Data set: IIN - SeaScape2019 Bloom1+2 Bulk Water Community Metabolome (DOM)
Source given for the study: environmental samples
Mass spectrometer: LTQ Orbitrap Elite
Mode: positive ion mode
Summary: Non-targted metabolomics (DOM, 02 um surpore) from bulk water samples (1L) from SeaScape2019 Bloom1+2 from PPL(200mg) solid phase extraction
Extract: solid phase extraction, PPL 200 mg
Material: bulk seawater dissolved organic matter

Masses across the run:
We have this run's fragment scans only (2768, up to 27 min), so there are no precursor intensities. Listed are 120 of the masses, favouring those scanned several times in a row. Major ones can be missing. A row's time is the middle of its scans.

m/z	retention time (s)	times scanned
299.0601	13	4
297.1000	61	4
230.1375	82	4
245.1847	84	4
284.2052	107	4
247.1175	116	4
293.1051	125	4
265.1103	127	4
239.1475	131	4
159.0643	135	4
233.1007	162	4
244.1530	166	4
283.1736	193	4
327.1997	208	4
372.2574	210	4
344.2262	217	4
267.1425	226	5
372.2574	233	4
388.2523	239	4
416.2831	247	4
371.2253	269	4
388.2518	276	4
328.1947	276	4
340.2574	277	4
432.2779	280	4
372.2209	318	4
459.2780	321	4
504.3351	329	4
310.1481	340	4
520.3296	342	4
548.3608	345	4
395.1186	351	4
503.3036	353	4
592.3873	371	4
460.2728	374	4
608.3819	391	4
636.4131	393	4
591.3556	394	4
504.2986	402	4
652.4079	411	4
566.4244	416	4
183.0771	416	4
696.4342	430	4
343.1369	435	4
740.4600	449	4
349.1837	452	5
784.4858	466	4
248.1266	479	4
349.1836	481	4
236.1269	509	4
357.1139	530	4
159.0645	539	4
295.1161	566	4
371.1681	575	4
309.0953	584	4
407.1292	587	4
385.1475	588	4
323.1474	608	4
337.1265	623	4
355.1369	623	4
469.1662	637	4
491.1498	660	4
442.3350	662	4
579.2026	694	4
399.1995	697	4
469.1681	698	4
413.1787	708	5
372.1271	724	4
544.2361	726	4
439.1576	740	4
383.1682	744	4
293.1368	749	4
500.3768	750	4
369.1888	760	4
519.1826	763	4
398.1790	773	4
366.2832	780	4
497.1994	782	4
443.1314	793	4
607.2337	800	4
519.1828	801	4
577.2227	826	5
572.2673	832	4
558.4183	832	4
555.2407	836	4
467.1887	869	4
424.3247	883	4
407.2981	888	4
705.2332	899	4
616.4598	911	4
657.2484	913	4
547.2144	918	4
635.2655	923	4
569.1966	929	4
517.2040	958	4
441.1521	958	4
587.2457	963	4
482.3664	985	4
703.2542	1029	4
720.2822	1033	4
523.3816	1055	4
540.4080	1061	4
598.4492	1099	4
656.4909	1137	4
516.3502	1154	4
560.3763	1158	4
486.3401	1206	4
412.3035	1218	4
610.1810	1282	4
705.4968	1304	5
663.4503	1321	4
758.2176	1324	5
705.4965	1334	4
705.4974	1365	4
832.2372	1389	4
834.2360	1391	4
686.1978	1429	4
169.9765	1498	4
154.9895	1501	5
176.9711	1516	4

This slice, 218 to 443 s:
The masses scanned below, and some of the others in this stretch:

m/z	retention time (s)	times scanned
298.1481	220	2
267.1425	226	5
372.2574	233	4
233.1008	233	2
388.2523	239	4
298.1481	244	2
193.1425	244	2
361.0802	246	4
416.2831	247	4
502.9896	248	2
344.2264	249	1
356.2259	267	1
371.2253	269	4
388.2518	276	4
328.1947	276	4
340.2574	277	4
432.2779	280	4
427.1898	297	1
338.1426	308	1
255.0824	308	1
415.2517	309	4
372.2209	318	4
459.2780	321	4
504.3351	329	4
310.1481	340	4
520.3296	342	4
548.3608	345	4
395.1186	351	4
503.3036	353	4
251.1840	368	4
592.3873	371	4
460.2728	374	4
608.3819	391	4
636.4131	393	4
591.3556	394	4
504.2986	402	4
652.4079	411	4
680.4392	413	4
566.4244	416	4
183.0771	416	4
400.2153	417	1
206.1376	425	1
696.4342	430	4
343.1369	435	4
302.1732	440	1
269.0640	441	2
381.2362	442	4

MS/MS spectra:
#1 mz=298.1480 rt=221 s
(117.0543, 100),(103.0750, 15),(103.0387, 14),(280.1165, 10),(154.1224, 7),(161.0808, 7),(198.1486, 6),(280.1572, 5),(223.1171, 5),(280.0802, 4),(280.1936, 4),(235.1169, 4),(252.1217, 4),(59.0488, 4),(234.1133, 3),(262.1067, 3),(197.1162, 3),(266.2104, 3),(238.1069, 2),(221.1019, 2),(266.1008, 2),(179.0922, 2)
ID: Tentatively COC(=O)COCCOCCOCCOCC(=O)O (C11H20O8, [M+NH4]+). (p = 0.54). Likely class: Carboxylic acids and derivatives.
Candidates for C11H20O8 [M+NH4]+, with the chance of each: COC(=O)COCCOCCOCCOCC(=O)O: 0.54; not listed: 0.46
Peaks: 103.0387 = C4H7O3+; 103.0750 = C5H11O2+; 117.0543 = C5H9O3+; 154.1224 = C9H16NO+; 161.0808 = C7H13O4+; 223.1171 = C9H19O6+; 235.1169 = C10H19O6+

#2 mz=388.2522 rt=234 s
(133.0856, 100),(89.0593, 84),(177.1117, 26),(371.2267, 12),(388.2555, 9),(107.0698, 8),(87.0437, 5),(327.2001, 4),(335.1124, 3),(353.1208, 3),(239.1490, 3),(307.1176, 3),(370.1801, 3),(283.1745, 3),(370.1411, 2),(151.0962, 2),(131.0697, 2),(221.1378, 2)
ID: Likely Octaethylene glycol, OCCOCCOCCOCCOCCOCCOCCOCCO (C16H34O9, [M+NH4]+). (p = 0.88). Likely class: Organooxygen compounds.
Candidates for C16H34O9 [M+NH4]+, with the chance of each: Octaethylene glycol, OCCOCCOCCOCCOCCOCCOCCOCCO: 0.88; not listed: 0.12
Peaks: 87.0437 = C4H7O2+; 89.0593 = C4H9O2+ (*CCOCCO); 107.0698 = C4H11O3+ (*OCCOCCO); 133.0856 = C6H13O3+ (*CCOCCOCCO); 177.1117 = C8H17O4+ (*CCOCCOCCOCCO); 371.2267 = C16H35O9+; 388.2555 = C16H38NO9+ (precursor)

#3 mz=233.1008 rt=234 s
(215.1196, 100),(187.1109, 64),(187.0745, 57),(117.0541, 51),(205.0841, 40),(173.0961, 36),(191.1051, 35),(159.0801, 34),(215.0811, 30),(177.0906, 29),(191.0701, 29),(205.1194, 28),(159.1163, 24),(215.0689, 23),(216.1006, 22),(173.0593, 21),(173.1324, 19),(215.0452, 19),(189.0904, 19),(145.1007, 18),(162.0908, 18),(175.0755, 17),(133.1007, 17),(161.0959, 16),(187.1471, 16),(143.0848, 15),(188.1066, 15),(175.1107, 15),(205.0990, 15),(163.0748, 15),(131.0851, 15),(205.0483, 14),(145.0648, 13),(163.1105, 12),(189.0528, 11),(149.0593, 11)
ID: Tentative composition C10H17O6+. Another ion of the same compound would help confirm this.

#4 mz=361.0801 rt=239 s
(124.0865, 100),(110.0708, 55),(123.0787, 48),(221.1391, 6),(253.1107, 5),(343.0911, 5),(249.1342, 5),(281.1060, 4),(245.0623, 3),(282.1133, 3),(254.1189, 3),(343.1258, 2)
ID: Fragments with one fitting formula: 124.0865 C6H10N3+, 110.0708 C5H8N3+. Possible markers: 110.0708 (histidine immonium). Formula: undetermined. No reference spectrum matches.

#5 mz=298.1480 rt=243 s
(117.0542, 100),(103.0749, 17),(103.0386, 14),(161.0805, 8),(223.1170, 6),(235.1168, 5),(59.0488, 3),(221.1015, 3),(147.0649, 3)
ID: Tentatively COC(=O)COCCOCCOCCOCC(=O)O (C11H20O8, [M+NH4]+). (p = 0.57). Likely class: Carboxylic acids and derivatives.
Candidates for C11H20O8 [M+NH4]+, with the chance of each: COC(=O)COCCOCCOCCOCC(=O)O: 0.57; not listed: 0.43
Peaks: 103.0386 = C4H7O3+; 103.0749 = C5H11O2+; 117.0542 = C5H9O3+; 161.0805 = C7H13O4+; 223.1170 = C9H19O6+; 235.1168 = C10H19O6+

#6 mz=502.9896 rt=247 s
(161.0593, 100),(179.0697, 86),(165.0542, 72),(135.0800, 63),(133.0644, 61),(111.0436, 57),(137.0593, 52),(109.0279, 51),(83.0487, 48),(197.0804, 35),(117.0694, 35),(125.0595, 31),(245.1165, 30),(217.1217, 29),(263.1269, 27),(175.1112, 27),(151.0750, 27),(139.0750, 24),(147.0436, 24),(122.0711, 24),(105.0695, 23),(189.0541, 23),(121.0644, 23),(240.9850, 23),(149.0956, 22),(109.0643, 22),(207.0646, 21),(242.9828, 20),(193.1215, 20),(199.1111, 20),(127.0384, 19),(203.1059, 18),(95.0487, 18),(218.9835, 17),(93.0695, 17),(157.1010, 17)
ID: Fragments with one fitting formula: 157.1010 C12H13+, 151.0750 C9H11O2+, 149.0956 C10H13O+, 139.0750 C8H11O2+, 137.0593 C8H9O2+, 135.0800 C9H11O+, 127.0384 C6H7O3+, 125.0595 C7H9O2+, 122.0711 C6H8N3+, 121.0644 C8H9O+, 117.0694 C9H9+, 111.0436 C6H7O2+, 109.0643 C7H9O+, 109.0279 C6H5O2+, 105.0695 C8H9+, 95.0487 C6H7O+, 93.0695 C7H9+, 83.0487 C5H7O+. Formula: undetermined. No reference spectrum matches.

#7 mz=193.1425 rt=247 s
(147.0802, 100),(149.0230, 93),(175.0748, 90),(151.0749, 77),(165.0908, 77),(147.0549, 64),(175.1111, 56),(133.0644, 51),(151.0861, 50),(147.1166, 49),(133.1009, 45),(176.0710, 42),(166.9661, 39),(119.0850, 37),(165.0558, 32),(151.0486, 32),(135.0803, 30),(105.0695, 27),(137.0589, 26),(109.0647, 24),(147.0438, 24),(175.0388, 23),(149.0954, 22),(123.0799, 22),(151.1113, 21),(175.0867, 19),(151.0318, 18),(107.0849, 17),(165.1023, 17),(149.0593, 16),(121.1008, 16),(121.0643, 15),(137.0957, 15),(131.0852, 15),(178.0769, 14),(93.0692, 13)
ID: Formula: undetermined. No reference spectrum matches.

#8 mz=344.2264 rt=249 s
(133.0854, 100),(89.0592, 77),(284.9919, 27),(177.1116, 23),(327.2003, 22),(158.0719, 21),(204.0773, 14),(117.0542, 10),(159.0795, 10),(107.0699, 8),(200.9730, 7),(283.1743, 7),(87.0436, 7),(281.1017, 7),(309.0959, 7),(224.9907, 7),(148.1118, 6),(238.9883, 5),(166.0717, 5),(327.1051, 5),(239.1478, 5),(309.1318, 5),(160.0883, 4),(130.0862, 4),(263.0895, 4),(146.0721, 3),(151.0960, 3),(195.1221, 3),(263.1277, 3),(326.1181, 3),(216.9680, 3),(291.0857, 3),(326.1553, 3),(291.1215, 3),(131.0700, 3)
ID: Neutral losses: NH3 to 327.2003. Fragments with one fitting formula: 133.0854 C6H13O3+, 117.0542 C5H9O3+, 107.0699 C4H11O3+, 89.0592 C4H9O2+, 87.0436 C4H7O2+. Possible markers: 133.0854 (polyethylene glycol unit), 89.0592 (polyethylene glycol unit). Formula: undetermined. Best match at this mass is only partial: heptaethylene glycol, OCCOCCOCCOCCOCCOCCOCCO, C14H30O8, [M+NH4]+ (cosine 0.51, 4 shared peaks).

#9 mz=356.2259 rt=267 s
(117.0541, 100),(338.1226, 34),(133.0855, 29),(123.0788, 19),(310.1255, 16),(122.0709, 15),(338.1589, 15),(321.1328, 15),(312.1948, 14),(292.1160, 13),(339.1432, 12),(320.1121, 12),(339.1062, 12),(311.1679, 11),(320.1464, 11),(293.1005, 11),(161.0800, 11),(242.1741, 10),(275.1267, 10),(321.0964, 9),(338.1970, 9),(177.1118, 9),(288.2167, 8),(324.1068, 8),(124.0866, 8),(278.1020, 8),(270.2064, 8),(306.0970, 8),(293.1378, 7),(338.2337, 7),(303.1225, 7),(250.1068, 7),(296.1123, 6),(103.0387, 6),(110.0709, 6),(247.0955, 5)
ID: Neutral losses: C2H7N to 311.1679. Fragments with one fitting formula: 133.0855 C6H13O3+, 124.0866 C6H10N3+, 122.0709 C6H8N3+, 117.0541 C5H9O3+, 110.0709 C5H8N3+, 103.0387 C4H7O3+. Possible markers: 133.0855 (polyethylene glycol unit). Formula: undetermined. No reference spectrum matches.

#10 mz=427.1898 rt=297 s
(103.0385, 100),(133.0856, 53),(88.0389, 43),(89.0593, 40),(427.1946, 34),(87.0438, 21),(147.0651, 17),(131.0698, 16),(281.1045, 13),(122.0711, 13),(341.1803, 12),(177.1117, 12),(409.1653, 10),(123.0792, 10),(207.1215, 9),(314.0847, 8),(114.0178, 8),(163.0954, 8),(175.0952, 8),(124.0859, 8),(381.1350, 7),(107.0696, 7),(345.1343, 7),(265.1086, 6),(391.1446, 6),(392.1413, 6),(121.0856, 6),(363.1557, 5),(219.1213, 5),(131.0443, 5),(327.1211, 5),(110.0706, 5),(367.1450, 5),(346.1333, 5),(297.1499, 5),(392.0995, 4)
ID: Fragments with one fitting formula: 147.0651 C6H11O4+, 133.0856 C6H13O3+, 131.0698 C6H11O3+, 122.0711 C6H8N3+, 121.0856 C5H13O3+, 114.0178 C4H4NO3+, 107.0696 C4H11O3+, 103.0385 C4H7O3+, 89.0593 C4H9O2+, 88.0389 C3H6NO2+, 87.0438 C4H7O2+. Possible markers: 133.0856 (polyethylene glycol unit), 89.0593 (polyethylene glycol unit). Formula: undetermined. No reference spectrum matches.

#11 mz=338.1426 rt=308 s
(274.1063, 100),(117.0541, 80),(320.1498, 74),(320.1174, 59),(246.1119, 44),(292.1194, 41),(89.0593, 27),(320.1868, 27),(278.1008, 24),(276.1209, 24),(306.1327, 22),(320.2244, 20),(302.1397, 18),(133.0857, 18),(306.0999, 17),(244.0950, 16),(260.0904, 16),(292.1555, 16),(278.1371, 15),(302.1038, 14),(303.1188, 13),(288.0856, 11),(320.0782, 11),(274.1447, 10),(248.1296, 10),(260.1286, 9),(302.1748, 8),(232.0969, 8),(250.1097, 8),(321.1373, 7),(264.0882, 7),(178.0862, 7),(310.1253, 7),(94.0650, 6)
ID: Tentative composition C13H24NO9+. Another ion of the same compound would help confirm this.

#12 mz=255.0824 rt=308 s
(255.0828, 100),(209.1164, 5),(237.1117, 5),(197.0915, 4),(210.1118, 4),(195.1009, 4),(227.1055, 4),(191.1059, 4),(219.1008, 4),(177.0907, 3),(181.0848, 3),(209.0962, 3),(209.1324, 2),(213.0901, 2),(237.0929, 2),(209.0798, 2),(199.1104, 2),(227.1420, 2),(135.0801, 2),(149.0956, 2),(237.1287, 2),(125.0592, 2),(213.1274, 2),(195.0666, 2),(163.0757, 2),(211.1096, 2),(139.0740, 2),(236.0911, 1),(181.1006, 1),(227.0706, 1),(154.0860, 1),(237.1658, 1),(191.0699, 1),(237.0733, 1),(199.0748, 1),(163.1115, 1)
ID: Probably not a sample metabolite as such: calcium adduct ion, CaC10H19N2OS+. (p = 0.55)

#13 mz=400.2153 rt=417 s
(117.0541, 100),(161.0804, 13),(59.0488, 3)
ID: Likely formula C16H30O10 ([M+NH4]+, ion C16H34NO10+). (p = 0.98). Likely class: Carboxylic acids and derivatives.
Candidates for C16H30O10 [M+NH4]+, with the chance of each: COC(=O)COCCOCCOCCOCCOCCOCC(=O)OC: 0.47; O=C(O)CCOCCOCCOCCOCCOCCOCCC(=O)O: 0.04; not listed: 0.49
Peaks: 117.0541 = C5H9O3+; 161.0804 = C7H13O4+

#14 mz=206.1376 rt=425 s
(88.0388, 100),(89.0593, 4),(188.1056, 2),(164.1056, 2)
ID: Ion formula C9H20NO4+; adduct and structure open. (p = 0.99). Likely class: Carboxylic acids and derivatives.
Peaks: 88.0388 = C3H6NO2+

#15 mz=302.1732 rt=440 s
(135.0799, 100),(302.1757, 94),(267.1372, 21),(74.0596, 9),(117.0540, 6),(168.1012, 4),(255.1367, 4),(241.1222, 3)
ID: Ion formula C18H24NO3+; adduct and structure open. (p = 1.00). Likely class: Benzene and substituted derivatives.
Peaks: 74.0596 = C3H8NO+; 117.0540 = C5H9O3+; 135.0799 = C9H11O+; 168.1012 = C9H14NO2+; 255.1367 = C17H19O2+; 267.1372 = C18H19O2+; 302.1757 = C18H24NO3+ (precursor)

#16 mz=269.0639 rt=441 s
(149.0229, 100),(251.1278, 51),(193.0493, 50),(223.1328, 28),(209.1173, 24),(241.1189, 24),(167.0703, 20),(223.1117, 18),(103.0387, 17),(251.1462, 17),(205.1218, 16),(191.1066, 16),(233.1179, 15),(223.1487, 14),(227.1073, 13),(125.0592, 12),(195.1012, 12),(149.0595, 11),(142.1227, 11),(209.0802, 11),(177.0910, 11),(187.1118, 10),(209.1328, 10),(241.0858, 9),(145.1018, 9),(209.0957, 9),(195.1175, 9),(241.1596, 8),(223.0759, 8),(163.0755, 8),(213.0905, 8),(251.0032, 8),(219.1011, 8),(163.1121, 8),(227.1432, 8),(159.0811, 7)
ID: Likely formula C12H12O7 ([M+H]+, ion C12H13O7+).

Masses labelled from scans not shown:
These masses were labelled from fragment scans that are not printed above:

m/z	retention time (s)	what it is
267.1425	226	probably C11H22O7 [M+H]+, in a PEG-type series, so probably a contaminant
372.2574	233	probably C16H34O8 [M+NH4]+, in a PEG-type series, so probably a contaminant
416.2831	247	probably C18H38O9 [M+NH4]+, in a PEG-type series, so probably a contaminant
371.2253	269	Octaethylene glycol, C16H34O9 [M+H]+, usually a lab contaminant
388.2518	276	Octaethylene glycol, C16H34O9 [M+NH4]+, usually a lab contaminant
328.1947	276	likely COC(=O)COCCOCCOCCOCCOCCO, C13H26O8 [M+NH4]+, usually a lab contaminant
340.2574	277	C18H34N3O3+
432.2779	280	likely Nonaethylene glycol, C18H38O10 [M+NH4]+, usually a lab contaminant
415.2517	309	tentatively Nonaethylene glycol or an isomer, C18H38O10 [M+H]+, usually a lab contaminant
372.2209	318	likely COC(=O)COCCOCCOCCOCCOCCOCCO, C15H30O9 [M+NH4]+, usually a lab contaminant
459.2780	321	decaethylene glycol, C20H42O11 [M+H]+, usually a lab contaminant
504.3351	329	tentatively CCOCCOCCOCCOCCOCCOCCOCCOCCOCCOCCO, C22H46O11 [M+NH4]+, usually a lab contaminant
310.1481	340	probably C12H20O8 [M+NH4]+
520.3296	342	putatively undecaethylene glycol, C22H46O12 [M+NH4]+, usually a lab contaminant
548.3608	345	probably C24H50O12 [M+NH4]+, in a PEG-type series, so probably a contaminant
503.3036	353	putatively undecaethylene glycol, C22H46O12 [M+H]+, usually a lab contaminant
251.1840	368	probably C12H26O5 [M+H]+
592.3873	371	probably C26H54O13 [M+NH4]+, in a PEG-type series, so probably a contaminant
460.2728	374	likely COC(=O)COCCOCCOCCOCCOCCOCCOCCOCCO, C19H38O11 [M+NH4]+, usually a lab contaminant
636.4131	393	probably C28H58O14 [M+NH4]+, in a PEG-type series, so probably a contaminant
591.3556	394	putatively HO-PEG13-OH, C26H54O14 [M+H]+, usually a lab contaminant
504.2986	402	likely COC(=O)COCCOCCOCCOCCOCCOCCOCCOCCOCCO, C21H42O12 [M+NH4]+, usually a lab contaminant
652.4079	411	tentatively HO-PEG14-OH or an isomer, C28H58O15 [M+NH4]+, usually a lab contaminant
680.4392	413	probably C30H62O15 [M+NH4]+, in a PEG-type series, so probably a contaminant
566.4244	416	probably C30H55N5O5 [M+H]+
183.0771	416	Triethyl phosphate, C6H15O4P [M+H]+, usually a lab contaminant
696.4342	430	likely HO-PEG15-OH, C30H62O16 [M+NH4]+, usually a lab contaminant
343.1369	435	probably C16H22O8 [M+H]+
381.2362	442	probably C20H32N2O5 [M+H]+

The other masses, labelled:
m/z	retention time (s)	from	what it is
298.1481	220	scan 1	tentatively COC(=O)COCCOCCOCCOCC(=O)O, C11H20O8 [M+NH4]+, usually a lab contaminant
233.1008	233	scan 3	tentatively C10H17O6+
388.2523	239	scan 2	likely Octaethylene glycol, C16H34O9 [M+NH4]+, usually a lab contaminant
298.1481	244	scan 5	tentatively COC(=O)COCCOCCOCCOCC(=O)O, C11H20O8 [M+NH4]+, usually a lab contaminant
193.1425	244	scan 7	unknown
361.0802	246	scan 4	unknown
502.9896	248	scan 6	unknown
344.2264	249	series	probably a PEG-type polymer or detergent, one of a series with steps of C2H4O
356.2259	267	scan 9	unknown
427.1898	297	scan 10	unknown
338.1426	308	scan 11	tentatively C13H24NO9+
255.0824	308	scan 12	probably a calcium adduct ion
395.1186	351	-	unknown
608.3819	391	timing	probably [M+NH4]+ of the molecule that gives 591.3556 (putatively HO-PEG13-OH), usually a lab contaminant
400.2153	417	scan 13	probably C16H30O10 [M+NH4]+
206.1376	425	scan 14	C9H20NO4+
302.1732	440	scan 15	C18H24NO3+
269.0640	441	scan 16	probably C12H12O7 [M+H]+

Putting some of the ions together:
- At 394 s, 2 masses probably come from one molecule, putatively HO-PEG13-OH (C26H54O14), usually a lab contaminant: 591.3556 [M+H]+ and 608.3819 [M+NH4]+.